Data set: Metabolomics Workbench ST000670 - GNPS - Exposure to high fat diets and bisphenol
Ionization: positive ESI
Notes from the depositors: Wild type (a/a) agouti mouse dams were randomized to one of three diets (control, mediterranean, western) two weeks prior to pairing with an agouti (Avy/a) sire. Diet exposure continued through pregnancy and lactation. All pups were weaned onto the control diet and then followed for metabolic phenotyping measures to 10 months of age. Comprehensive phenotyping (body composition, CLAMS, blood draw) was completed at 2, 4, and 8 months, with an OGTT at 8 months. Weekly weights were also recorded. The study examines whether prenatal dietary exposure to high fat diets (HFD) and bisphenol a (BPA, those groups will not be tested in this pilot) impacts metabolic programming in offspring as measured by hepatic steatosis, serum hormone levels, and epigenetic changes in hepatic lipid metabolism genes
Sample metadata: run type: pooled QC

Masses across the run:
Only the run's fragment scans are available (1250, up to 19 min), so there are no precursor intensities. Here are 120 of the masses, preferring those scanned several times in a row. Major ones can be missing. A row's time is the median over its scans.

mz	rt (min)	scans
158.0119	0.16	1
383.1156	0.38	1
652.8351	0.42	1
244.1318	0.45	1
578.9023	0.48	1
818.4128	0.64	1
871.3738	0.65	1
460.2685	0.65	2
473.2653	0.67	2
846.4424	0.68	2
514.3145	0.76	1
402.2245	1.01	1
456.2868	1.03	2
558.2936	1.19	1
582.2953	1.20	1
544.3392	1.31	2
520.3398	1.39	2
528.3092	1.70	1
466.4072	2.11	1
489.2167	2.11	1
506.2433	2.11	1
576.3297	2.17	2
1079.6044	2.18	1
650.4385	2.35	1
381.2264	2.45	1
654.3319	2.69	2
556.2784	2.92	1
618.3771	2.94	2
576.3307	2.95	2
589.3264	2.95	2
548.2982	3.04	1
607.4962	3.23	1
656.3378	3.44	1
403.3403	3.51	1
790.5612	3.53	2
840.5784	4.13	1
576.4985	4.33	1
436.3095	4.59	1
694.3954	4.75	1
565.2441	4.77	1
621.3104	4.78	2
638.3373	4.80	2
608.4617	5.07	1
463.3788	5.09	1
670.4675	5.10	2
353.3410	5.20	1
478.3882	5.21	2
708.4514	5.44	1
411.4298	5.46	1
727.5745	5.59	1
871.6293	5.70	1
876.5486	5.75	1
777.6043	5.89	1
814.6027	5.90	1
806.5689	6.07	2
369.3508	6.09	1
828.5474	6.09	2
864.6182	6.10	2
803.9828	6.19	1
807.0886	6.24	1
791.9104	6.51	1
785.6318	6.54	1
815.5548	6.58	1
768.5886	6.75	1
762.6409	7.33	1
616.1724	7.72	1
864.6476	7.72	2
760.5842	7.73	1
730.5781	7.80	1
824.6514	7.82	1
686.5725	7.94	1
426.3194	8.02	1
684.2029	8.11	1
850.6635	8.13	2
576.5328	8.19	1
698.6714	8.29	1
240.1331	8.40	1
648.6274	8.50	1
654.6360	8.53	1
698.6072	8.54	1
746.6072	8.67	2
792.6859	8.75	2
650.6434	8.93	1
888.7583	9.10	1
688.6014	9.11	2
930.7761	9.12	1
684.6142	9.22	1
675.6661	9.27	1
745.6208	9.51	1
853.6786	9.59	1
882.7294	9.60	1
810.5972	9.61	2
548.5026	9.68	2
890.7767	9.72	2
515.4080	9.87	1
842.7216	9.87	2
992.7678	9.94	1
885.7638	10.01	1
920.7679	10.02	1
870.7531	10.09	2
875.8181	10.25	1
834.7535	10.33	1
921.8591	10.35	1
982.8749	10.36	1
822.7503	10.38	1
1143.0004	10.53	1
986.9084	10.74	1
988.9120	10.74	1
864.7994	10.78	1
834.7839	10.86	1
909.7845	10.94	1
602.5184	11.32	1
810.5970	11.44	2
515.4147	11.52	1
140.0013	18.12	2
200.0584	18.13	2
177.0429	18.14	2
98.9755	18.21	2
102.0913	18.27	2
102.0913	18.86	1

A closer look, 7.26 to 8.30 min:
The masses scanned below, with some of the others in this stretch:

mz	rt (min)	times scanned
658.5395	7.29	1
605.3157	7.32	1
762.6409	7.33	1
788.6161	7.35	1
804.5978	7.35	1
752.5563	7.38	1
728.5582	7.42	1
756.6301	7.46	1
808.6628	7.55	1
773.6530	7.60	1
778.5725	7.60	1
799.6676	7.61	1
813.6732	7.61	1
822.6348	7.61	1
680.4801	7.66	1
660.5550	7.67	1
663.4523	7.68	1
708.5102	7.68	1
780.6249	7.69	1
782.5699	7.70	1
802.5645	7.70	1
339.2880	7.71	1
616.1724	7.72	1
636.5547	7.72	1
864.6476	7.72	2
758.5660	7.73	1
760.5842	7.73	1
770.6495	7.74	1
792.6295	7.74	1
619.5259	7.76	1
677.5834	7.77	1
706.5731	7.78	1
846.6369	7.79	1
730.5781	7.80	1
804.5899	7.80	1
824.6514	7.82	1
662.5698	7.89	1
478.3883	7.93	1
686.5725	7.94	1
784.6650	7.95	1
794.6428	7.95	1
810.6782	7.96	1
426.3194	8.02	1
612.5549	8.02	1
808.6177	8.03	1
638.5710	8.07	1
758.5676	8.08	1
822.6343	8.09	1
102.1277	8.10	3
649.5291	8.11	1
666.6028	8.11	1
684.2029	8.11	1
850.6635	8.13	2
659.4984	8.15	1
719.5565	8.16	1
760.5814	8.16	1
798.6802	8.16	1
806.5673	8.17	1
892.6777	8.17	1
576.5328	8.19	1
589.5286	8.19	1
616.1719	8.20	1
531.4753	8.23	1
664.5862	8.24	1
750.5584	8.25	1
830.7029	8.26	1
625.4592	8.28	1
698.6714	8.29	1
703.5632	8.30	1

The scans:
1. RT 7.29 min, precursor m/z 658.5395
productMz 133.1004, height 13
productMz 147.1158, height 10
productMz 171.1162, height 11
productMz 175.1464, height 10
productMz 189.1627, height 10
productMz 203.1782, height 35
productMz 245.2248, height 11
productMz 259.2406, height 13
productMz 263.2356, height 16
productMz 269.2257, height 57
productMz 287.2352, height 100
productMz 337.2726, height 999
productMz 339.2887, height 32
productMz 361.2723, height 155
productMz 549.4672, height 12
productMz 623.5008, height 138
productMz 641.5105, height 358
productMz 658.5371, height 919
Tentative composition C41H72NO5+.
Fragment ions: 658.5371 C41H72NO5+ precursor; 641.5105 C41H69O5+; 623.5008 C41H67O4+; 361.2723 C23H37O3+; 337.2726 C21H37O3+; 269.2257 C20H29+

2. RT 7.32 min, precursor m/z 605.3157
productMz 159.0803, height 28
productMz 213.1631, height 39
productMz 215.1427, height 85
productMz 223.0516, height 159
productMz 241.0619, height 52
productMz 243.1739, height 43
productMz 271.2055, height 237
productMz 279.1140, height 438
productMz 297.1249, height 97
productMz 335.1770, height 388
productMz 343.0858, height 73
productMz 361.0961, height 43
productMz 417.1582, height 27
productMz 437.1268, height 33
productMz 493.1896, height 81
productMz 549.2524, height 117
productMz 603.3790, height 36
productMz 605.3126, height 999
Level 3: C33H50O6P2 | [M+H]+ | Bis (2,4-di-tert-butylphenyl) pentaerythritol diphosphite or isomer | CC(C)(C)c1ccc(OP2OCC3(CO2)COP(Oc2ccc(C(C)(C)C)cc2C(C)(C)C)OC3)c(C(C)(C)C)c1.
Fragment ions: 605.3126 C33H51O6P2+ precursor; 335.1770 C19H28O3P+; 279.1140 C15H20O3P+; 271.2055 C19H27O+; 243.1739 C17H23O+; 223.0516 C11H12O3P+; 215.1427 C15H19O+; 213.1631 C16H21+; 159.0803 C11H11O+

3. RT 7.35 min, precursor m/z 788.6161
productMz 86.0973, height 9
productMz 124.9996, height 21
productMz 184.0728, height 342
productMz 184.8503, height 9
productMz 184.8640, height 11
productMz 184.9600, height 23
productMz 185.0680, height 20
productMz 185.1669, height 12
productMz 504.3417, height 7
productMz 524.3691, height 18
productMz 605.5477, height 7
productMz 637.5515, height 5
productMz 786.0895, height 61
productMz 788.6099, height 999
phosphatidylcholine; PC 36:1; C44H86NO8P; [M+H]+.
Fragment ions: 788.6099 C44H87NO8P+ precursor; 524.3691 C26H55NO7P+; 184.0728 C5H15NO4P+; 124.9996 C2H6O4P+

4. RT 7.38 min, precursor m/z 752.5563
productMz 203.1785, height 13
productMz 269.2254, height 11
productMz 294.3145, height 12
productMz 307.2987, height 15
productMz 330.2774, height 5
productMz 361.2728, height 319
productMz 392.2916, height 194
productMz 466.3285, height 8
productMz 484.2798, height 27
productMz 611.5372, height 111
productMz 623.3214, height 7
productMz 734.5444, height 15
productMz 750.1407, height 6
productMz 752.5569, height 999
[M+H]+ of PE O-38:5, C43H78NO7P.
Fragment ions: 752.5569 C43H79NO7P+ precursor; 734.5444 C43H77NO6P+; 611.5372 C41H71O3+; 484.2798 C25H43NO6P+; 392.2916 C20H43NO4P+; 361.2728 C23H37O3+; 307.2987 C21H39O+

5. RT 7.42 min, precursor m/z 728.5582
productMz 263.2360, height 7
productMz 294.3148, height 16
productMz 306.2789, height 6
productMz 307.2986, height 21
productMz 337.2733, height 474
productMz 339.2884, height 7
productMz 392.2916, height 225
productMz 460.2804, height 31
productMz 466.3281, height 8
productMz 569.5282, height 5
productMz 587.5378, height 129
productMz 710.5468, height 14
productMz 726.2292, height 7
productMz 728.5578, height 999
A weak lead: PE O-36:3, C41H78NO7P, [M+H]+.
Fragment ions: 728.5578 C41H79NO7P+ precursor; 587.5378 C39H71O3+; 460.2804 C23H43NO6P+; 392.2916 C20H43NO4P+; 337.2733 C21H37O3+; 307.2986 C21H39O+

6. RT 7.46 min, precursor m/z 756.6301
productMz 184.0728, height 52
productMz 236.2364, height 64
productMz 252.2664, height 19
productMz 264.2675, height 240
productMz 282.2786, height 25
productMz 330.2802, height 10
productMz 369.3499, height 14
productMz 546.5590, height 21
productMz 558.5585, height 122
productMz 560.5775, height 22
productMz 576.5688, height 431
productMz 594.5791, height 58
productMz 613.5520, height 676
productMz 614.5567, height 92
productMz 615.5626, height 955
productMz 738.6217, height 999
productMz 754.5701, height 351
[M+H]+ of HexCer 38:1;O2, C44H85NO8.
Fragment ions: 738.6217 C44H84NO7+; 613.5520 C41H73O3+; 594.5791 C38H76NO3+; 576.5688 C38H74NO2+; 558.5585 C38H72NO+; 264.2675 C18H34N+; 236.2364 C16H30N+

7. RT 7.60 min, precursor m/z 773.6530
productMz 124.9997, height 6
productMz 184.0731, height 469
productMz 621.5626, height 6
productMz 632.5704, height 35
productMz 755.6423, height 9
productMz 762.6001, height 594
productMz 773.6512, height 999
Level 3: SM 39:1;O2 | C44H89N2O6P | [M+H]+.
Fragment ions: 773.6512 C44H90N2O6P+ precursor; 184.0731 C5H15NO4P+

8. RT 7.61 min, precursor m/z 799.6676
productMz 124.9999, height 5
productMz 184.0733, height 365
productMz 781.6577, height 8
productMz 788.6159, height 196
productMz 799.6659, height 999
[M+H]+ of SM 41:2;O2, C46H91N2O6P.
Fragment ions: 799.6659 C46H92N2O6P+ precursor; 184.0733 C5H15NO4P+

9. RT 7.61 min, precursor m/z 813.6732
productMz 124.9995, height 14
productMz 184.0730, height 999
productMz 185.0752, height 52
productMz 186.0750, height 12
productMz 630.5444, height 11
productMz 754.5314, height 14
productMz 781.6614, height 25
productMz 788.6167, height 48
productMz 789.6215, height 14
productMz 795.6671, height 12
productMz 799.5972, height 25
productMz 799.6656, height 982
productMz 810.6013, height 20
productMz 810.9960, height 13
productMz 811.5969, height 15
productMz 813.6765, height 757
Probably SM 42:3;O2, C47H91N2O6P, as [M+H]+. The selected precursor is its M+2 isotope peak.

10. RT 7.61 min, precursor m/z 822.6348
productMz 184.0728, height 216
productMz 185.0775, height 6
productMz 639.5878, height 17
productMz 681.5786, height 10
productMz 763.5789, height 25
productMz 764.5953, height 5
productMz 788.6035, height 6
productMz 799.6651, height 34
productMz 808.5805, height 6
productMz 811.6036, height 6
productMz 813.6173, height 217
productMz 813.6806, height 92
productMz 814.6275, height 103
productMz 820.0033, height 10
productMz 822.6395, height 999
[M+H]+ of PC O-40:5, C48H88NO7P (rule-based lipid annotation).
Fragment ions: 822.6395 C48H89NO7P+ precursor; 639.5878 C47H75+; 184.0728 C5H15NO4P+

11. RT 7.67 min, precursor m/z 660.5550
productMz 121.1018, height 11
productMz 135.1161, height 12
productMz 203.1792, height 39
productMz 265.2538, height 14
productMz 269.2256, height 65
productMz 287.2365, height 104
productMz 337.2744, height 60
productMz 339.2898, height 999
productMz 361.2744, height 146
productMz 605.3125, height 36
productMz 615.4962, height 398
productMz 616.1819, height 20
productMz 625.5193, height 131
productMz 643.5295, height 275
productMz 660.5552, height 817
[M+NH4]+ of DG 18:1_20:4, C41H70O5 (rule-based lipid annotation).
Fragment ions: 660.5552 C41H74NO5+ precursor; 643.5295 C41H71O5+; 625.5193 C41H69O4+; 615.4962 C39H67O5+; 361.2744 C23H37O3+; 339.2898 C21H39O3+; 337.2744 C21H37O3+; 287.2365 C20H31O+; 269.2256 C20H29+

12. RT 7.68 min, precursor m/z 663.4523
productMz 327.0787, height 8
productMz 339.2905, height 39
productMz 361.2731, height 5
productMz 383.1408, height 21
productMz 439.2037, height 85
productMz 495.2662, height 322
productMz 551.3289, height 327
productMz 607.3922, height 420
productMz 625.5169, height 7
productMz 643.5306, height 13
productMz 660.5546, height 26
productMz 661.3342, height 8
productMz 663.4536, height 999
Level 2: Tris(2,4-di-tert-butylphenyl)phosphate | C42H63O4P | [M+H]+ | CC(C)(C)c1ccc(OP(=O)(Oc2ccc(C(C)(C)C)cc2C(C)(C)C)Oc2ccc(C(C)(C)C)cc2C(C)(C)C)c(C(C)(C)C)c1. Compound class: Organic acids and derivatives / Organic phosphoric acids and derivatives.
Fragment ions: 663.4536 C42H64O4P+ precursor; 607.3922 C38H56O4P+; 551.3289 C34H48O4P+; 495.2662 C30H40O4P+; 439.2037 C26H32O4P+; 383.1408 C22H24O4P+

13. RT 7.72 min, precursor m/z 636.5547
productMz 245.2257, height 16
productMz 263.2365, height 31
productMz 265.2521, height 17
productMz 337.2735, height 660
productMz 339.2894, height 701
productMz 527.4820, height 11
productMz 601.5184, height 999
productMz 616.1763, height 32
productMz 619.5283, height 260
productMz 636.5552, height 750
Level 3: DG 18:1_18:2 | C39H70O5 | [M+NH4]+. Chain lengths come from the fragments; sn-positions and double-bond positions are open.
Fragment ions: 636.5552 C39H74NO5+ precursor; 619.5283 C39H71O5+; 601.5184 C39H69O4+; 339.2894 C21H39O3+; 337.2735 C21H37O3+

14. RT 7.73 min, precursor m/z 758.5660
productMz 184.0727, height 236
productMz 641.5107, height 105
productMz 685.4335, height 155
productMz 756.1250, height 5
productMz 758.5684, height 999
Ion C42H81NO8P+, likely [M+H]+ of C42H80NO8P; structure open. Likely class: Glycerophospholipids.
Fragment ions: 758.5684 C42H81NO8P+ precursor; 184.0727 C5H15NO4P+

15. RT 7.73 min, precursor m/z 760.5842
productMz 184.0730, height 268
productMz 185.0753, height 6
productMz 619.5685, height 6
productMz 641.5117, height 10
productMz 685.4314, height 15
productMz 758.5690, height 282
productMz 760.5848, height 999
Fragments are those of a phosphatidylcholine. Mass fits PC 34:1, C42H82NO8P, as [M+H]+.
Fragment ions: 760.5848 C42H83NO8P+ precursor; 184.0730 C5H15NO4P+

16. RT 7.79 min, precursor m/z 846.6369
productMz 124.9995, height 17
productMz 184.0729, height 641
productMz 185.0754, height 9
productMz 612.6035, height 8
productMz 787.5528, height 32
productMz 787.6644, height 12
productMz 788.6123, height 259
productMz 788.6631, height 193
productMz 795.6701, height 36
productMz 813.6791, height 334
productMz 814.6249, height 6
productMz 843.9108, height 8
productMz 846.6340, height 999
Level 3: PC O-42:7 | C50H88NO7P | [M+H]+.
Fragment ions: 846.6340 C50H89NO7P+ precursor; 184.0729 C5H15NO4P+

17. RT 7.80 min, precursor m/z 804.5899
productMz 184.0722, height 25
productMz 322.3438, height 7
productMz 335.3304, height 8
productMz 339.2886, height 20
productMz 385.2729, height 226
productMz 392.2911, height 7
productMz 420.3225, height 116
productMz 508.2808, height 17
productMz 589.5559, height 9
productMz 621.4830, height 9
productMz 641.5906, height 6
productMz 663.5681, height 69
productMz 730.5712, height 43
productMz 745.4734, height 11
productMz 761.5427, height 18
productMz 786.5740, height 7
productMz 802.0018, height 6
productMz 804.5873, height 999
Composition C47H83NO7P+; not identified further. Likely class: Glycerophospholipids.
Fragment ions: 804.5873 C47H83NO7P+ precursor; 621.4830 C34H70O7P+; 508.2808 C27H43NO6P+; 420.3225 C22H47NO4P+; 339.2886 C21H39O3+; 184.0722 C5H15NO4P+

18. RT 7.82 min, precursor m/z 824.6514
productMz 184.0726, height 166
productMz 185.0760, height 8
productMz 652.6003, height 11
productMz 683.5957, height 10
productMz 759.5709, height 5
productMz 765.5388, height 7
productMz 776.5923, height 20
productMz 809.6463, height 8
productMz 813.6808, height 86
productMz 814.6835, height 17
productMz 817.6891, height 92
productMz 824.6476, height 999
ether phosphatidylcholine; PC O-40:4; C48H90NO7P; [M+H]+.
Fragment ions: 824.6476 C48H91NO7P+ precursor; 776.5923 C46H83NO6P+; 683.5957 C45H79O4+; 652.6003 C44H78NO2+; 184.0726 C5H15NO4P+

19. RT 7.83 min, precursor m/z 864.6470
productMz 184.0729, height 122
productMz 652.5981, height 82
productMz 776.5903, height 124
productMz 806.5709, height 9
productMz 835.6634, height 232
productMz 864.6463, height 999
Lipid: PC 42:5 (C50H90NO8P, [M+H]+).
Fragment ions: 864.6463 C50H91NO8P+ precursor; 184.0729 C5H15NO4P+

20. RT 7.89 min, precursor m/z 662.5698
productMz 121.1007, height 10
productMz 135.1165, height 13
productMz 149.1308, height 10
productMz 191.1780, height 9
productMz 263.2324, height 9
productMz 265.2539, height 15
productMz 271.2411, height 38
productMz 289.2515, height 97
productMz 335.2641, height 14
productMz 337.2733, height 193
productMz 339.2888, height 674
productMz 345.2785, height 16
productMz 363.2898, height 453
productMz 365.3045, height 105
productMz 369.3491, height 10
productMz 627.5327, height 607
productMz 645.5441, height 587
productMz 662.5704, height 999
diacylglycerol; DG 18:1_20:3; C41H72O5; [M+NH4]+.
Fragment ions: 662.5704 C41H76NO5+ precursor; 645.5441 C41H73O5+; 627.5327 C41H71O4+; 365.3045 C23H41O3+; 363.2898 C23H39O3+; 339.2888 C21H39O3+; 337.2733 C21H37O3+; 289.2515 C20H33O+; 271.2411 C20H31+

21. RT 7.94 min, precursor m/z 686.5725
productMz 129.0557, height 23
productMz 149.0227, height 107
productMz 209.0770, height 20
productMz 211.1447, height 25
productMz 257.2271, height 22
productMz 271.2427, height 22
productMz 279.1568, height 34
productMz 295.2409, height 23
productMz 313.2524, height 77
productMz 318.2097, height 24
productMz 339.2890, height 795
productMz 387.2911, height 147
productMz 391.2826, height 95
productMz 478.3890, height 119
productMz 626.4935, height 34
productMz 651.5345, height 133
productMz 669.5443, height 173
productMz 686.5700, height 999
Lipid: DG 18:1_22:5 (C43H72O5, [M+NH4]+).
Fragment ions: 686.5700 C43H76NO5+ precursor; 669.5443 C43H73O5+; 651.5345 C43H71O4+; 478.3890 C29H52NO4+; 391.2826 C24H39O4+; 339.2890 C21H39O3+; 313.2524 C22H33O+; 149.0227 C8H5O3+

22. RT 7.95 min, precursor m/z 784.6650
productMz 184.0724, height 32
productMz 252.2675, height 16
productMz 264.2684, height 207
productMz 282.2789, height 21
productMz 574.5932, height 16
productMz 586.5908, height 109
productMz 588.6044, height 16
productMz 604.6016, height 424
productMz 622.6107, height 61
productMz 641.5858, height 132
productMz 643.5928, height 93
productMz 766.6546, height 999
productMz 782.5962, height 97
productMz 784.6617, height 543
Ion C46H90NO8+, likely [M+H]+ of C46H89NO8; structure open. Likely class: Sphingolipids.
Fragment ions: 784.6617 C46H90NO8+ precursor; 766.6546 C46H88NO7+; 641.5858 C43H77O3+; 622.6107 C40H80NO3+; 604.6016 C40H78NO2+; 586.5908 C40H76NO+; 264.2684 C18H34N+

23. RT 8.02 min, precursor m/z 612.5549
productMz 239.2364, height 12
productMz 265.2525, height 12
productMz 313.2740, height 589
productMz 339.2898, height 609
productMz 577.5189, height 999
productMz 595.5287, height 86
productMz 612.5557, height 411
The fragments point to diacylglycerol: DG 16:0_18:1, C37H70O5, [M+NH4]+. Double-bond positions are not determined.
Fragment ions: 612.5557 C37H74NO5+ precursor; 595.5287 C37H71O5+; 577.5189 C37H69O4+; 339.2898 C21H39O3+; 313.2740 C19H37O3+

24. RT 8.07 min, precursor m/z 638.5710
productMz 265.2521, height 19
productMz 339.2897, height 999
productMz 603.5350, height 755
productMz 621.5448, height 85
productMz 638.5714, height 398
Ion C39H76NO5+, likely [M+NH4]+ of C39H72O5; structure open. Likely class: Glycerolipids.
Fragment ions: 638.5714 C39H76NO5+ precursor; 621.5448 C39H73O5+; 603.5350 C39H71O4+; 339.2897 C21H39O3+

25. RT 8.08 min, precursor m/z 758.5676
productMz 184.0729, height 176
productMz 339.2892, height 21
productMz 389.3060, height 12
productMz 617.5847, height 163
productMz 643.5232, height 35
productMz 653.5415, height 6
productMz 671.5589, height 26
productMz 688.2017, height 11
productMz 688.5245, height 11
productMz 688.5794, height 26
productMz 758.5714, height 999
Level 3: PC 34:2 | C42H80NO8P | [M+H]+.
Fragment ions: 758.5714 C42H81NO8P+ precursor; 688.5245 C38H75NO7P+; 643.5232 C41H72O3P+; 617.5847 C41H77O3+; 389.3060 C25H41O3+; 339.2892 C21H39O3+; 184.0729 C5H15NO4P+

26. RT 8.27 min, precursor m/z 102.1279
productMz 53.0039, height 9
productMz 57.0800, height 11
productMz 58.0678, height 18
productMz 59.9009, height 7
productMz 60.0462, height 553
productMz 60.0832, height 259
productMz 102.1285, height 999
Tentative composition C6H16N+.

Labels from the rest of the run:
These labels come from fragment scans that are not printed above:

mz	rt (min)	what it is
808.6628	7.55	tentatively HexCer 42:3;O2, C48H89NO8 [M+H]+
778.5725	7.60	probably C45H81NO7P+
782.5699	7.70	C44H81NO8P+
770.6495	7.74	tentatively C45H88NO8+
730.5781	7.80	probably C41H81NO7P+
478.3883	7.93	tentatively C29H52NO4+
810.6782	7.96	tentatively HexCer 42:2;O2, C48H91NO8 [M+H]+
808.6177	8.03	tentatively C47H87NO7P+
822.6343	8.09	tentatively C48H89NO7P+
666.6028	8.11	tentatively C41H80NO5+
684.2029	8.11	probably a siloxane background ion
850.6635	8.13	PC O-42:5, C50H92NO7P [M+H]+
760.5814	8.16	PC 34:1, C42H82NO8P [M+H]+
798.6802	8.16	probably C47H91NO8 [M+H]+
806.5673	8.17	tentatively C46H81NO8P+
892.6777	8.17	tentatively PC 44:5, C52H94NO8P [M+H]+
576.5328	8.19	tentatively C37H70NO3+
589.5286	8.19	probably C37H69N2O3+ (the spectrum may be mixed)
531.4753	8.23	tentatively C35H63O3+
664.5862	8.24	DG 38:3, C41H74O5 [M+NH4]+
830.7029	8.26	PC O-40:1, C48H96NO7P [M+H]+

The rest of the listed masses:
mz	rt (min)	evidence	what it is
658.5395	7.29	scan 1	tentatively C41H72NO5+
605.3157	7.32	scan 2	tentatively Bis (2,4-di-tert-butylphenyl) pentaerythritol diphosphite or an isomer, C33H50O6P2 [M+H]+, usually a lab contaminant
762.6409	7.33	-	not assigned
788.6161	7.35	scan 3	PC 36:1, C44H86NO8P [M+H]+
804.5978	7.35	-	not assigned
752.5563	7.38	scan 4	PE O-38:5, C43H78NO7P [M+H]+
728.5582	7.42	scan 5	tentatively PE O-36:3, C41H78NO7P [M+H]+
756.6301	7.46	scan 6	HexCer 38:1;O2, C44H85NO8 [M+H]+
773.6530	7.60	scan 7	SM 39:1;O2, C44H89N2O6P [M+H]+
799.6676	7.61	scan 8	SM 41:2;O2, C46H91N2O6P [M+H]+
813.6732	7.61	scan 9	perhaps an isotope peak of C47H92N2O6P+
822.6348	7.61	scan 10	PC O-40:5, C48H88NO7P [M+H]+
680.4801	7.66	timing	probably [M+NH4]+ of the molecule that gives 663.4523 (putatively Tris(2,4-di-tert-butylphenyl)phosphate), usually a lab contaminant
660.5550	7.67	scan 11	DG 18:1_20:4, C41H70O5 [M+NH4]+
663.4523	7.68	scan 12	putatively Tris(2,4-di-tert-butylphenyl)phosphate, C42H63O4P [M+H]+, usually a lab contaminant
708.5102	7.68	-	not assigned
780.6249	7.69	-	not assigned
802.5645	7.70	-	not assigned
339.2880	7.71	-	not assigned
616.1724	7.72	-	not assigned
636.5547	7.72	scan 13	DG 18:1_18:2, C39H70O5 [M+NH4]+
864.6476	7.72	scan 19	PC 42:5, C50H90NO8P [M+H]+
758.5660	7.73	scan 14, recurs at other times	probably C42H80NO8P [M+H]+ (perhaps background, or a peak's tail)
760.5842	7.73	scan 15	PC 34:1, C42H82NO8P [M+H]+
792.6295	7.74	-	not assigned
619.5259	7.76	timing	probably [M+H]+ of the molecule that gives 636.5547 (DG 18:1_18:2)
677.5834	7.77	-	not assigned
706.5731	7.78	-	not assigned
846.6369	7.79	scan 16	PC O-42:7, C50H88NO7P [M+H]+
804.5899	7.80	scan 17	C47H83NO7P+
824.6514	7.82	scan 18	PC O-40:4, C48H90NO7P [M+H]+
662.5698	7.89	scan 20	DG 18:1_20:3, C41H72O5 [M+NH4]+
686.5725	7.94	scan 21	DG 18:1_22:5, C43H72O5 [M+NH4]+
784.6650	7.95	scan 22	probably C46H89NO8 [M+H]+
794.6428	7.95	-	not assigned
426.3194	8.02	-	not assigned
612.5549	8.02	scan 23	DG 16:0_18:1, C37H70O5 [M+NH4]+
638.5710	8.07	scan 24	probably C39H72O5 [M+NH4]+
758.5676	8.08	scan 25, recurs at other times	PC 34:2, C42H80NO8P [M+H]+ (perhaps background, or a peak's tail)
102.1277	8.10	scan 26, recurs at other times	tentatively C6H16N+ (perhaps background, or a peak's tail)
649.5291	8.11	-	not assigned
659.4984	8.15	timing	probably [M+K]+ of the molecule that gives 638.5710 (C39H72O5)
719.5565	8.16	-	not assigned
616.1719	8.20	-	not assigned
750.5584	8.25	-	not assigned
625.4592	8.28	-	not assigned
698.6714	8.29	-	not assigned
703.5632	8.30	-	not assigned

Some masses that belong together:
- At 7.68 min, 2 masses probably come from one molecule, putatively Tris(2,4-di-tert-butylphenyl)phosphate (C42H63O4P), usually a lab contaminant: 663.4523 [M+H]+ and 680.4801 [M+NH4]+.
- At 7.72 min, 2 masses probably come from one molecule, DG 18:1_18:2 (C39H70O5): 636.5547 [M+NH4]+ and 619.5259 [M+H]+.
- At 8.07 min, 2 masses probably come from one molecule, C39H72O5: 638.5710 [M+NH4]+ and 659.4984 [M+K]+.